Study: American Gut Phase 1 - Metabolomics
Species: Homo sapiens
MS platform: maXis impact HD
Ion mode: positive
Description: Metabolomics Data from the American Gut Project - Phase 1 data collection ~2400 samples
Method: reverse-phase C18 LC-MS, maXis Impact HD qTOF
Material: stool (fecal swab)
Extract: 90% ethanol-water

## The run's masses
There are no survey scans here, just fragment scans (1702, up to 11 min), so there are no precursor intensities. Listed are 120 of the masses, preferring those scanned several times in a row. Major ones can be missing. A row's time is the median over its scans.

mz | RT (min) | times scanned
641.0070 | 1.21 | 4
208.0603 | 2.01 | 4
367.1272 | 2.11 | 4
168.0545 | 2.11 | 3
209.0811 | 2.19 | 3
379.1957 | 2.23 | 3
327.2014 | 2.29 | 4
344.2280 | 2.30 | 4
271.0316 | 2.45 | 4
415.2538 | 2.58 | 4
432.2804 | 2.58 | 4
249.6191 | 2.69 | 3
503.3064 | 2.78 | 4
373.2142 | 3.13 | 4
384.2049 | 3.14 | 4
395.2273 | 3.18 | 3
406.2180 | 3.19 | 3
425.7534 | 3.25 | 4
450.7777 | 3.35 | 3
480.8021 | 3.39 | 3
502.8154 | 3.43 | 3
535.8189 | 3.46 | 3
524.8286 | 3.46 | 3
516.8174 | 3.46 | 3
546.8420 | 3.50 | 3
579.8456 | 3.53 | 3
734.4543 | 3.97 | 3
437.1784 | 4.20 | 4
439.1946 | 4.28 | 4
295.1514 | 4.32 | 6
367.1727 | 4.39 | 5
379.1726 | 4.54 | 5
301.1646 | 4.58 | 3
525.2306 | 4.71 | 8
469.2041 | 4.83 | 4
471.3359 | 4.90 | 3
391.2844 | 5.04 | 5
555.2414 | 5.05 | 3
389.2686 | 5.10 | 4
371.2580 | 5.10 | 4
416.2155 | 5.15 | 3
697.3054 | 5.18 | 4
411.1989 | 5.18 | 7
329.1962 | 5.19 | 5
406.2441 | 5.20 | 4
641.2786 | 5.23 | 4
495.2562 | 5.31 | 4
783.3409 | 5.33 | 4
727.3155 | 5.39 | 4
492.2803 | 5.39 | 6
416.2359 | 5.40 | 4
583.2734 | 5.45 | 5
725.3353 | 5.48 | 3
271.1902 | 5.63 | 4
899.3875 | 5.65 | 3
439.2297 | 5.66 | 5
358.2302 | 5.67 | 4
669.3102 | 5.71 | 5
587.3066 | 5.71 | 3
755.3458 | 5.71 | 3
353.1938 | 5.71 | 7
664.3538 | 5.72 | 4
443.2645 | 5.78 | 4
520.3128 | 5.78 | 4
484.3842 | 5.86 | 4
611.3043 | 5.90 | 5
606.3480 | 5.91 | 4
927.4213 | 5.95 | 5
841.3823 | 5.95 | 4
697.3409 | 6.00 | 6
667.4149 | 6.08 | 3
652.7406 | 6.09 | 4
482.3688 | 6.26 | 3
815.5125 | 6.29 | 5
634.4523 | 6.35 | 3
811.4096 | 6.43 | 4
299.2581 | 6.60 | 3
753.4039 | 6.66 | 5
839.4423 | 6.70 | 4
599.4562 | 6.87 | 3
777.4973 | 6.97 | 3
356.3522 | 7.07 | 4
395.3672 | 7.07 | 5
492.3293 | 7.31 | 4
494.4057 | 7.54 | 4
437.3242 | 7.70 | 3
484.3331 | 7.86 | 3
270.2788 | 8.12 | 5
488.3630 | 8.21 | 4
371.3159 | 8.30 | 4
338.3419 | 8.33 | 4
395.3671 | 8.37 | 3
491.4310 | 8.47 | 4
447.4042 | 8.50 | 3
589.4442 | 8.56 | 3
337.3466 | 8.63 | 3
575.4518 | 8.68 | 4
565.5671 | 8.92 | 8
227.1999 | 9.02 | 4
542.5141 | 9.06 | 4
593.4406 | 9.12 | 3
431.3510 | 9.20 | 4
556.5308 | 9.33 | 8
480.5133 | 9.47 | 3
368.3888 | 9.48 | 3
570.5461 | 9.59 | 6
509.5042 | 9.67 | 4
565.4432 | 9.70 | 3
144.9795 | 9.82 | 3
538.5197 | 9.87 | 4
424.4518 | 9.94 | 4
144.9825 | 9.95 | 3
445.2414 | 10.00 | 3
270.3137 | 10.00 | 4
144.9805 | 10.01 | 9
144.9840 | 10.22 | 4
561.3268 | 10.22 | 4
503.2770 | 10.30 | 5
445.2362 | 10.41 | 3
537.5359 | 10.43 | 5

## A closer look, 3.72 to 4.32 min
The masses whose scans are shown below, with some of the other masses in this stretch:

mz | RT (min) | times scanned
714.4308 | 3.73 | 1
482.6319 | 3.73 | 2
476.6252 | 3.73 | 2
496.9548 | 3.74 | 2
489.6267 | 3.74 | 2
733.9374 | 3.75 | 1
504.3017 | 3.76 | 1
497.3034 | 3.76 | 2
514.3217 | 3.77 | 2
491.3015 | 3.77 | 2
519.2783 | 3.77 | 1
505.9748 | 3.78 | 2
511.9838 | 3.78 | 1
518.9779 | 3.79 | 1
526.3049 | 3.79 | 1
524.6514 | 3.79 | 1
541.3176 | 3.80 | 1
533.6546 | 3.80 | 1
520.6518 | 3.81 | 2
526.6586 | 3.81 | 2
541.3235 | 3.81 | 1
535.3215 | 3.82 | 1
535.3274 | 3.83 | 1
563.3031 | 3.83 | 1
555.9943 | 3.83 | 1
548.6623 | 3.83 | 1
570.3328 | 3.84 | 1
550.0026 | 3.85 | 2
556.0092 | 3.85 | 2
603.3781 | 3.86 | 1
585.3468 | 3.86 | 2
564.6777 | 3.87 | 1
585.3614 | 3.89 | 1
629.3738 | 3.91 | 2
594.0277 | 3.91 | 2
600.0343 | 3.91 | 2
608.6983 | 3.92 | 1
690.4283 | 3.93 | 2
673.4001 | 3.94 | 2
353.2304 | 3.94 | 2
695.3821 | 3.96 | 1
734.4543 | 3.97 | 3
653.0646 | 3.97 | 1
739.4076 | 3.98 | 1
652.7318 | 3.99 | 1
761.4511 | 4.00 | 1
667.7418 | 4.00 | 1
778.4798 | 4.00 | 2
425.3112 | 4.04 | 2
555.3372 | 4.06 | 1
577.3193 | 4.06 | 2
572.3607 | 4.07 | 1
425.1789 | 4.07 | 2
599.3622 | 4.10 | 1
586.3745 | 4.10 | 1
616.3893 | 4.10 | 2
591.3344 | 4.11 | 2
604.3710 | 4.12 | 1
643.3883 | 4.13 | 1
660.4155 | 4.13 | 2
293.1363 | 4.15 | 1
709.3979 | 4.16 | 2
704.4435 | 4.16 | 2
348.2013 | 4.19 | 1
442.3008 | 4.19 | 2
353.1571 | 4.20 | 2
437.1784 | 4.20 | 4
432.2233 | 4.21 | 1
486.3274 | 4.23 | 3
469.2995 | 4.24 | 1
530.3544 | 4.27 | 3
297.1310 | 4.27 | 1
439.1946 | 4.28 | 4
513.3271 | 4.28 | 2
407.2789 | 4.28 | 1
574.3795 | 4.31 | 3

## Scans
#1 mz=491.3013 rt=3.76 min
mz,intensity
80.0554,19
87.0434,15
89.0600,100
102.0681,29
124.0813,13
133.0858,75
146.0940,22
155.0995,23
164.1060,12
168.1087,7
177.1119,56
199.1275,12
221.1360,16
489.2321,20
Ion formula probably C28H43O7+. Another ion of the same compound would help confirm this. Confidence 0.66.
Fragment ions:
- 87.0434 = C4H7O2+

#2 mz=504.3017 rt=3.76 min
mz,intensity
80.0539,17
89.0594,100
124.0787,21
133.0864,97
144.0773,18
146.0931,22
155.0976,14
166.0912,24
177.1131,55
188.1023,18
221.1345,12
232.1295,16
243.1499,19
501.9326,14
Ion formula probably C21H46NO12+. A better scan would help confirm this. Confidence 0.80.
Fragment ions:
- 89.0594 = C4H9O2+

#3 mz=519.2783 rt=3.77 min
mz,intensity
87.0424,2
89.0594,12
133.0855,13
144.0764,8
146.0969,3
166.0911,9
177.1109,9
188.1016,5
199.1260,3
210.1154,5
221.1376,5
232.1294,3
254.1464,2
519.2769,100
Ion formula probably C25H43O11+. A better scan would help confirm this.

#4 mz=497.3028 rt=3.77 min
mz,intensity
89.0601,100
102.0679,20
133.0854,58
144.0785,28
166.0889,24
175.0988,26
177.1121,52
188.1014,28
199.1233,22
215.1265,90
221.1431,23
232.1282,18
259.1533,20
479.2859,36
By mass alone: 89.0601 C4H9O2+. Commonly read as 89.0601 (polyethylene glycol unit), though other structures fit. No formula scored well. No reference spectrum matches.

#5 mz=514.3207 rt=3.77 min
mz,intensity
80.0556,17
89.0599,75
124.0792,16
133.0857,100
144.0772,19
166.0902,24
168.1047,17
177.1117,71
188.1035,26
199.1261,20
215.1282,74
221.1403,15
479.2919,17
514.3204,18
Ion C23H48NO11+, likely [M+NH4]+ of C23H44O11; structure open. Confidence 0.89.
Fragment ions:
- 514.3204 = C23H48NO11+ (precursor)
- 221.1403 = C13H19NO2+•
- 215.1282 = C11H19O4+
- 89.0599 = C4H9O2+
Candidates for C23H44O11 [M+NH4]+, with the chance of each:
- O=C(O)CCCCCCCC(=O)OCCOCCOCCOCCOCCOCCOCCO (in silico), p=18%
- other, p=82%

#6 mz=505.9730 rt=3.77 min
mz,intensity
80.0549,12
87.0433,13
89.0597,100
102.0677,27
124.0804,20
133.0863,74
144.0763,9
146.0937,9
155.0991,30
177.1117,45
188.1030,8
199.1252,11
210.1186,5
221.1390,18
By mass alone: 89.0597 C4H9O2+, 87.0433 C4H7O2+. Commonly read as 89.0597 (polyethylene glycol unit), though other structures fit. No formula scored well. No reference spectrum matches.

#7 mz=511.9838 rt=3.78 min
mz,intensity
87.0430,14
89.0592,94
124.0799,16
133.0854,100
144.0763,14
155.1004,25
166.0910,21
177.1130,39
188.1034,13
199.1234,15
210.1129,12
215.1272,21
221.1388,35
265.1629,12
By mass alone: 89.0592 C4H9O2+, 87.0430 C4H7O2+. Commonly read as 89.0592 (polyethylene glycol unit), though other structures fit. No formula scored well. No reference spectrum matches.

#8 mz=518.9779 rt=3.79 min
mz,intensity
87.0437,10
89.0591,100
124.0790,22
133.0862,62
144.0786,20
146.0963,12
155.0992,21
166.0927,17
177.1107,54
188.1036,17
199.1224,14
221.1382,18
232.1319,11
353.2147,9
By mass alone: 146.0963 C10H12N+, 89.0591 C4H9O2+, 87.0437 C4H7O2+. Commonly read as 89.0591 (polyethylene glycol unit), though other structures fit. No formula scored well. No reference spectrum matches.

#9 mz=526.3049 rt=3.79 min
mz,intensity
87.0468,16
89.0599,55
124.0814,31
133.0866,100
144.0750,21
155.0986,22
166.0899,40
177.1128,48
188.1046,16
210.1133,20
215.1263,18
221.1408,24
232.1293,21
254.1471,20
By mass alone: 89.0599 C4H9O2+. Commonly read as 89.0599 (polyethylene glycol unit), though other structures fit. No formula scored well. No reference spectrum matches.

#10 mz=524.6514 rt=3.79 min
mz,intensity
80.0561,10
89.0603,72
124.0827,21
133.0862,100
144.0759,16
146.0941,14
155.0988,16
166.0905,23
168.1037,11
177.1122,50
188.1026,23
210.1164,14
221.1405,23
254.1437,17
By mass alone: 144.0759 C5H10N3O2+, 89.0603 C4H9O2+. Commonly read as 89.0603 (polyethylene glycol unit), though other structures fit. No formula scored well. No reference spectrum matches.

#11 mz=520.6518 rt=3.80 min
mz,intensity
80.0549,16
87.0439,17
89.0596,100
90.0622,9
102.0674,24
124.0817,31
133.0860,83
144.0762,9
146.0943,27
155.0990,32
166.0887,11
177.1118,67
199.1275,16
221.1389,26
By mass alone: 144.0762 C5H10N3O2+, 89.0596 C4H9O2+, 87.0439 C4H7O2+. Commonly read as 89.0596 (polyethylene glycol unit), though other structures fit. No formula scored well. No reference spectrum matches.

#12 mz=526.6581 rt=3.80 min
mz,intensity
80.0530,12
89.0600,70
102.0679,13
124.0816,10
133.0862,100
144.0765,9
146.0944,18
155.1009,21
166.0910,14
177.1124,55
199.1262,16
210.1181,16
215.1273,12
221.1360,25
By mass alone: 89.0600 C4H9O2+. Commonly read as 89.0600 (polyethylene glycol unit), though other structures fit. No formula scored well. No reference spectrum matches.

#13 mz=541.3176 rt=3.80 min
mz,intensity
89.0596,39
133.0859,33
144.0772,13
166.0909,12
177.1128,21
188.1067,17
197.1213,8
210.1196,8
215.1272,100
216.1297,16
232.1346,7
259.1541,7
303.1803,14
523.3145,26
Ion formula probably C25H49O12+. Confidence 0.71.
Fragment ions:
- 303.1803 = C15H27O6+
- 259.1541 = C13H23O5+
- 215.1272 = C11H19O4+
- 89.0596 = C4H9O2+
Candidates for C25H48O12 [M+H]+, with the chance of each:
- O=C(O)CCCCCCCC(=O)OCCOCCOCCOCCOCCOCCOCCOCCO (in silico), p=17%
- other, p=83%

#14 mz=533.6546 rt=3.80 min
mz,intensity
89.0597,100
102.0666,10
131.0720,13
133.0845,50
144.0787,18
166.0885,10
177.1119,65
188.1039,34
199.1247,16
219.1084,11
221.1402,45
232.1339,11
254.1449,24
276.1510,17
By mass alone: 89.0597 C4H9O2+. Commonly read as 89.0597 (polyethylene glycol unit), though other structures fit. No formula scored well. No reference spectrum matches.

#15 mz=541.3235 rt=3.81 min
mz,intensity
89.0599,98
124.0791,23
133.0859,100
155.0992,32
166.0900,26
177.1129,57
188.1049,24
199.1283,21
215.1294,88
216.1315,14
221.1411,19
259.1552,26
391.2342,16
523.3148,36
Ion formula C25H49O12+; adduct and structure open. A better scan would help confirm this.

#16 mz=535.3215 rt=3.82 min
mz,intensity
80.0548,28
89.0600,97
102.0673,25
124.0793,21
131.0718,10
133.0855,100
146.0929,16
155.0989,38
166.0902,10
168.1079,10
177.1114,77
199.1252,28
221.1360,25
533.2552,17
By mass alone: 89.0600 C4H9O2+. Commonly read as 89.0600 (polyethylene glycol unit), though other structures fit. No formula scored well. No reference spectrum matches.

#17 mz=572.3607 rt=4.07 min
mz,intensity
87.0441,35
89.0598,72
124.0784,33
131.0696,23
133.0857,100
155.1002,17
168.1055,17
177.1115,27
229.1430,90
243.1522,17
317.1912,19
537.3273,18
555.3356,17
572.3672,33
Ion formula probably C26H54NO12+. A better scan would help confirm this. Confidence 0.76.
Fragment ions:
- 572.3672 = C26H54NO12+ (precursor)
- 555.3356 = C26H51O12+ loss of NH3
- 537.3273 = C26H49O11+ loss of H2O + NH3
- 229.1430 = C12H21O4+
- 131.0696 = C6H11O3+
- 89.0598 = C4H9O2+
- 87.0441 = C4H7O2+

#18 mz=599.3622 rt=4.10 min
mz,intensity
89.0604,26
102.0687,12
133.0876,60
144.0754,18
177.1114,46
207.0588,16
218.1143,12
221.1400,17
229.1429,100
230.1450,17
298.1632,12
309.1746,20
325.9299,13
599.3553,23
Ion formula probably C28H55O13+. A better scan would help confirm this.

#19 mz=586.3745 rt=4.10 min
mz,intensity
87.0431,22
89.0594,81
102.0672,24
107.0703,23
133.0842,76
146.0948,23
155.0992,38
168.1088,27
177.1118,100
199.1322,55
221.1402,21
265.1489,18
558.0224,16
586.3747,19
By mass alone: 107.0703 C4H11O3+, 89.0594 C4H9O2+, 87.0431 C4H7O2+. Commonly read as 89.0594 (polyethylene glycol unit), though other structures fit. No formula scored well. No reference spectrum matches.

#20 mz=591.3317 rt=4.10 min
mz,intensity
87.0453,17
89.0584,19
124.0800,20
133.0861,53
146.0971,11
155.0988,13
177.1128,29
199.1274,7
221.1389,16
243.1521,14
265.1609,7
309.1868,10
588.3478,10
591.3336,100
By mass alone: 146.0971 C10H12N+. No formula scored well. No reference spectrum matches.

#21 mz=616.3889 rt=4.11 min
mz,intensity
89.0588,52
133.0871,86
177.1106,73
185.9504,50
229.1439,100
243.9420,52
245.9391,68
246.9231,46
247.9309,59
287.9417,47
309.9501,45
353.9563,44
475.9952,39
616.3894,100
Ion formula probably C28H58NO13+. A better scan would help confirm this. Much of the strong signal is not assigned to this ion.

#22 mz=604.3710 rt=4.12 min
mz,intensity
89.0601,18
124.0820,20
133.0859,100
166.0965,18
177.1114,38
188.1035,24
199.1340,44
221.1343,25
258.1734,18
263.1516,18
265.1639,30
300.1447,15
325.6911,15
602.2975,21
By mass alone: 166.0965 C8H12N3O+, 89.0601 C4H9O2+. Commonly read as 89.0601 (polyethylene glycol unit), though other structures fit. No formula scored well. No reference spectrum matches.

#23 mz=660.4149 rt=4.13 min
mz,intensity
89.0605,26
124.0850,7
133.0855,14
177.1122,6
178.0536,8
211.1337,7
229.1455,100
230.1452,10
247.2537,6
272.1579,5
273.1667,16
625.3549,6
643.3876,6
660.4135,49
Ion formula C30H62NO14+; adduct and structure open. A better scan would help confirm this. Confidence 0.95.
Fragment ions:
- 660.4135 = C30H62NO14+ (precursor)
- 643.3876 = C30H59O14+ loss of NH3
- 229.1455 = C15H19NO+•
- 211.1337 = C12H19O3+
- 89.0605 = C4H9O2+

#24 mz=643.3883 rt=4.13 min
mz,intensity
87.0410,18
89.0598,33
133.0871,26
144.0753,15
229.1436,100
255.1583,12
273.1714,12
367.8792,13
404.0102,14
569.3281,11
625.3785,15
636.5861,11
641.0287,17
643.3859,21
Ion formula probably C30H59O14+.

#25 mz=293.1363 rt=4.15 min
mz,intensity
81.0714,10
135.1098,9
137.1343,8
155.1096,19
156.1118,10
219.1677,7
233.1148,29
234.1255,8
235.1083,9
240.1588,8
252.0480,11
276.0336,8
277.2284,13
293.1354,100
Ion formula probably C14H22NaO5+.

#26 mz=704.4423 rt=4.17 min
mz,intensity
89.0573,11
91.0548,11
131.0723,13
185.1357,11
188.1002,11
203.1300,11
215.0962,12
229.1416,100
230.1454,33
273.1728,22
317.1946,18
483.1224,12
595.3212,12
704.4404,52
Ion formula C32H66NO15+; adduct and structure open. A better scan would help confirm this. Confidence 0.92.
Fragment ions:
- 704.4404 = C32H66NO15+ (precursor)
- 317.1946 = C16H29O6+
- 273.1728 = C17H23NO2+•
- 229.1416 = C12H21O4+
- 203.1300 = C13H17NO+•
- 91.0548 = C7H7+

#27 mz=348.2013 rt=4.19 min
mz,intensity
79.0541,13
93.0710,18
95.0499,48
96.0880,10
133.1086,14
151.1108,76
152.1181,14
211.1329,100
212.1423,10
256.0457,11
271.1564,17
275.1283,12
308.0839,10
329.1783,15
Ion formula probably C16H30NO7+. Confidence 0.87.
Fragment ions:
- 212.1423 = C15H18N+
- 211.1329 = C12H19O3+ loss of C4H11NO4
- 151.1108 = C10H15O+ loss of C6H15NO6
- 95.0499 = C6H7O+
- 79.0541 = C6H7+
Candidates for C16H26O7 [M+NH4]+, with the chance of each:
- Picrocrocin, CC1=C(C=O)C(C)(C)CC(OC2OC(CO)C(O)C(O)C2O)C1, p=14%
- Schizonepetoside C, CC(COC1OC(CO)C(O)C(O)C1O)=C1CCC(C)CC1=O, p=4%
- CCCC1(CCOC(C)=O)CC(OC(C)=O)C(COC(C)=O)O1, p=3%
- 2-(3,4-diacetyloxy-6-ethyl-5-methyloxan-2-yl)ethyl acetate, CCC1OC(CCOC(C)=O)C(OC(C)=O)C(OC(C)=O)C1C, p=3%
- other, p=76%

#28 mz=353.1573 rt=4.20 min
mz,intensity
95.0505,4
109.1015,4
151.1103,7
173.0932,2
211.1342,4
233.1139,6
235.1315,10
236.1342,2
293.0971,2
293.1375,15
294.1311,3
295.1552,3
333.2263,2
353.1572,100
Ion formula probably C16H26NaO7+. Confidence 0.61.
Fragment ions:
- 353.1572 = C16H26NaO7+ (precursor)
- 295.1552 = C16H23O5+
- 293.1375 = C16H21O5+
- 293.0971 = C13H18NaO6+ loss of C3H8O
- 233.1139 = C12H18NaO3+ loss of C4H8O4
- 173.0932 = C10H14NaO+ loss of C6H12O6
- 109.1015 = C8H13+

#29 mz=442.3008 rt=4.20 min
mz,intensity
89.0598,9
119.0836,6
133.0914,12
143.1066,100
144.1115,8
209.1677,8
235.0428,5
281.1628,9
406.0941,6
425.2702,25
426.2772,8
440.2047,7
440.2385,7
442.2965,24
Likely CCCCCC(=O)OCCOCCOCCOCCOCCOCCOCCO (C20H40O9, [M+NH4]+). Confidence 0.70. Class: Fatty Acyls. A better scan would help confirm this.
Fragment ions:
- 442.2965 = C20H44NO9+ (precursor)
- 143.1066 = C8H15O2+
- 89.0598 = C4H9O2+
Candidates for C20H40O9 [M+NH4]+, with the chance of each:
- CCCCCC(=O)OCCOCCOCCOCCOCCOCCOCCO, p=70%
- other, p=30%

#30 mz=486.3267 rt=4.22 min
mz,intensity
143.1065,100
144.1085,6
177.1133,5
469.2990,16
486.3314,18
Ion formula probably C22H48NO10+. Another ion of the same compound would help confirm this. Confidence 0.84.
Fragment ions:
- 486.3314 = C22H48NO10+ (precursor)
- 469.2990 = C22H45O10+ loss of NH3
- 143.1065 = C8H15O2+

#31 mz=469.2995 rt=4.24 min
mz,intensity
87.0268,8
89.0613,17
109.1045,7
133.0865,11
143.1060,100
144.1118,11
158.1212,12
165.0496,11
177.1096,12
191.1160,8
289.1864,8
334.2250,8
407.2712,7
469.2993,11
Ion formula C22H45O10+; adduct and structure open. A better scan would help confirm this. Confidence 0.91.
Fragment ions:
- 469.2993 = C22H45O10+ (precursor)
- 143.1060 = C8H15O2+

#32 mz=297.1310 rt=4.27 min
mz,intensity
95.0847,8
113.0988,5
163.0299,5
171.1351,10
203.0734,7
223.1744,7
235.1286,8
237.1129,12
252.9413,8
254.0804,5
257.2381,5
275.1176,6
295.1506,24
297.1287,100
Ion formula C13H22NaO6+; adduct and structure open. A better scan would help confirm this.

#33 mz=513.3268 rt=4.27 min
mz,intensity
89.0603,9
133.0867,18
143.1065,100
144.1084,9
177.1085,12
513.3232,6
[M+H]+ of C24H48O11; best candidate, uncertain: CCCCCC(=O)OCCOCCOCCOCCOCCOCCOCCOCCOCCO. A better scan would help confirm this. Confidence 0.58.
Fragment ions:
- 513.3232 = C24H49O11+ (precursor)
- 143.1065 = C8H15O2+
- 89.0603 = C4H9O2+
Candidates for C24H48O11 [M+H]+, with the chance of each:
- CCCCCC(=O)OCCOCCOCCOCCOCCOCCOCCOCCOCCO, p=58%
- other, p=42%

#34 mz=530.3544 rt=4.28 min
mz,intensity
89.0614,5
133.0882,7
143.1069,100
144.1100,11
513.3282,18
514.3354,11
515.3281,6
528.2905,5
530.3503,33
Elutes with scan 33, and together they fit one molecule, C24H48O11, as [M+H]+ there and [M+NH4]+ here. [M+NH4]+ of C24H48O11; best candidate, uncertain: CCCCCC(=O)OCCOCCOCCOCCOCCOCCOCCOCCOCCO. Confidence 0.70. Class: Fatty Acyls.
Fragment ions:
- 530.3503 = C24H52NO11+ (precursor)
- 513.3282 = C24H49O11+ loss of NH3
- 143.1069 = C8H15O2+
Candidates for C24H48O11 [M+NH4]+, with the chance of each:
- CCCCCC(=O)OCCOCCOCCOCCOCCOCCOCCOCCOCCO, p=70%
- other, p=30%

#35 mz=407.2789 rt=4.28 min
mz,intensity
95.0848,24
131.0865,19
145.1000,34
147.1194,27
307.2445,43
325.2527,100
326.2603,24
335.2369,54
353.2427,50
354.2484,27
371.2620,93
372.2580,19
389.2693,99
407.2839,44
Ion formula C24H39O5+; adduct and structure open.

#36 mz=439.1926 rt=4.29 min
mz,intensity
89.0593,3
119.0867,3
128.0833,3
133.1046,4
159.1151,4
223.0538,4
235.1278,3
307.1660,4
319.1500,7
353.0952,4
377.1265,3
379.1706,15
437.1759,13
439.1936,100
Ion formula probably C20H32NaO9+. A better scan would help confirm this.

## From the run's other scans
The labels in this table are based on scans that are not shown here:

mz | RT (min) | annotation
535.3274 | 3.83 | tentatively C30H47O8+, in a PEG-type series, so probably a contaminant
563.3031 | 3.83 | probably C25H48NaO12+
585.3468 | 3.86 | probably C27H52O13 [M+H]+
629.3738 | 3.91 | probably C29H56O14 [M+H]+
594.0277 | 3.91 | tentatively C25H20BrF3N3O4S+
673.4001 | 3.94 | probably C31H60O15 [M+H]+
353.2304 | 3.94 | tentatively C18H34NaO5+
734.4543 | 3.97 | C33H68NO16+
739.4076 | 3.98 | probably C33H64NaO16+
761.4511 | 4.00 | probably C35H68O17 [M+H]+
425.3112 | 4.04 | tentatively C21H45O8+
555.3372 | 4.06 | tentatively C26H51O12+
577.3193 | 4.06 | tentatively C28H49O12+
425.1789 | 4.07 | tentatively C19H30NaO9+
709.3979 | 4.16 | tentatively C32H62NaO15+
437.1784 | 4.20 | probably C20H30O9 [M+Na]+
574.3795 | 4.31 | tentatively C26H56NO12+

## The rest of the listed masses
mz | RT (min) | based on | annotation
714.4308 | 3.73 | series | probably a PEG-type polymer or detergent, one of a series with steps of C2H4O
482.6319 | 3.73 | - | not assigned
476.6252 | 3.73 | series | probably a PEG-type polymer or detergent, one of a series with steps of C2H4O
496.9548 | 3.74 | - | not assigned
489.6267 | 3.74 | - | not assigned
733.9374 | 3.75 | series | probably a PEG-type polymer or detergent, one of a series with steps of C2H4O
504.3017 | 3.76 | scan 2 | tentatively C21H46NO12+
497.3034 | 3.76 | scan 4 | not assigned
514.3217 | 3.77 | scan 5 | probably C23H44O11 [M+NH4]+
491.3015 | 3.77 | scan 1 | tentatively C28H43O7+, in a PEG-type series, so probably a contaminant
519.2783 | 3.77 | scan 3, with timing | tentatively C25H43O11+, though it may just be [M+Na]+ of the molecule that gives 514.3217 (C23H44O11)
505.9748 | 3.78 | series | probably a PEG-type polymer or detergent, one of a series with steps of C2H4O
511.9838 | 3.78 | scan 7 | not assigned
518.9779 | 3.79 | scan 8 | not assigned
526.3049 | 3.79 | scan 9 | not assigned
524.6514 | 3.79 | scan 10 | not assigned
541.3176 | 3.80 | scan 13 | tentatively C25H49O12+
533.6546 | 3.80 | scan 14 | not assigned
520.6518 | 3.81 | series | probably a PEG-type polymer or detergent, one of a series with steps of C2H4O
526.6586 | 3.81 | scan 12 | not assigned
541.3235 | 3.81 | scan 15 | probably C25H49O12+
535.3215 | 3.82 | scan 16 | not assigned
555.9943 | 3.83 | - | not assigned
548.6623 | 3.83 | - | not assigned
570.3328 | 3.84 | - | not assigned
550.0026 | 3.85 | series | probably a PEG-type polymer or detergent, one of a series with steps of C2H4O
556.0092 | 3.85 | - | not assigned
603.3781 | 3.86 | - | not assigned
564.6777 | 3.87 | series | probably a PEG-type polymer or detergent, one of a series with steps of C2H4O
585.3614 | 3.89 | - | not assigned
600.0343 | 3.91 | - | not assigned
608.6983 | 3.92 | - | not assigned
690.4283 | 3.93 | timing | probably [M+NH4]+ of the molecule that gives 673.4001 (C31H60O15)
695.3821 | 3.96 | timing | probably [M+Na]+ of the molecule that gives 673.4001 (C31H60O15)
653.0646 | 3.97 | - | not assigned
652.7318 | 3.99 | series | probably a PEG-type polymer or detergent, one of a series with steps of C2H4O
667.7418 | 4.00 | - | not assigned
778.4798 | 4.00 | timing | probably [M+NH4]+ of the molecule that gives 761.4511 (C35H68O17)
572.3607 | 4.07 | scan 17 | tentatively C26H54NO12+
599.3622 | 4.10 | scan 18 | tentatively C28H55O13+
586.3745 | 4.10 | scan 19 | not assigned
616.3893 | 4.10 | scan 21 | tentatively C28H58NO13+ (the spectrum may be mixed)
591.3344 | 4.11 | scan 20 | not assigned
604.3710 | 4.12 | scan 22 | not assigned
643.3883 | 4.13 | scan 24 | tentatively C30H59O14+
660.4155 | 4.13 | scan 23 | probably C30H62NO14+
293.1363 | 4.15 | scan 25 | tentatively C14H22NaO5+
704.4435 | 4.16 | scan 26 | probably C32H66NO15+
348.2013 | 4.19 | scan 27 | tentatively C16H30NO7+
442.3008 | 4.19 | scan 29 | likely CCCCCC(=O)OCCOCCOCCOCCOCCOCCOCCO, C20H40O9 [M+NH4]+, usually a lab contaminant
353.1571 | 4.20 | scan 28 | tentatively C16H26NaO7+
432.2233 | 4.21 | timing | probably [M+NH4]+ of the molecule that gives 437.1784 (C20H30O9)
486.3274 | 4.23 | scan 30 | tentatively C22H48NO10+
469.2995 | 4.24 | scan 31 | probably C22H45O10+, in a PEG-type series, so probably a contaminant
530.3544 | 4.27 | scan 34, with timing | probably [M+NH4]+ of the molecule that gives 513.3271 (tentatively CCCCCC(=O)OCCOCCOCCOCCOCCOCCOCCOCCOCCO), usually a lab contaminant
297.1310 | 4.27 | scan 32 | probably C13H22NaO6+
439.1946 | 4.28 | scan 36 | tentatively C20H32NaO9+
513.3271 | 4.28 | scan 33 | tentatively CCCCCC(=O)OCCOCCOCCOCCOCCOCCOCCOCCOCCO, C24H48O11 [M+H]+, usually a lab contaminant
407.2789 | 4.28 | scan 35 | probably C24H39O5+

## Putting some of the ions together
- At 3.94 min, 3 masses probably come from one molecule, C31H60O15: 673.4001 [M+H]+, 695.3821 [M+Na]+ and 690.4283 [M+NH4]+.
- At 4.00 min, 2 masses probably come from one molecule, C35H68O17: 761.4511 [M+H]+ and 778.4798 [M+NH4]+.
- At 4.20 min, 2 masses probably come from one molecule, C20H30O9: 437.1784 [M+Na]+ and 432.2233 [M+NH4]+.
- At 4.28 min, 2 masses probably come from one molecule, tentatively CCCCCC(=O)OCCOCCOCCOCCOCCOCCOCCOCCOCCO (C24H48O11), usually a lab contaminant: 513.3271 [M+H]+ and 530.3544 [M+NH4]+.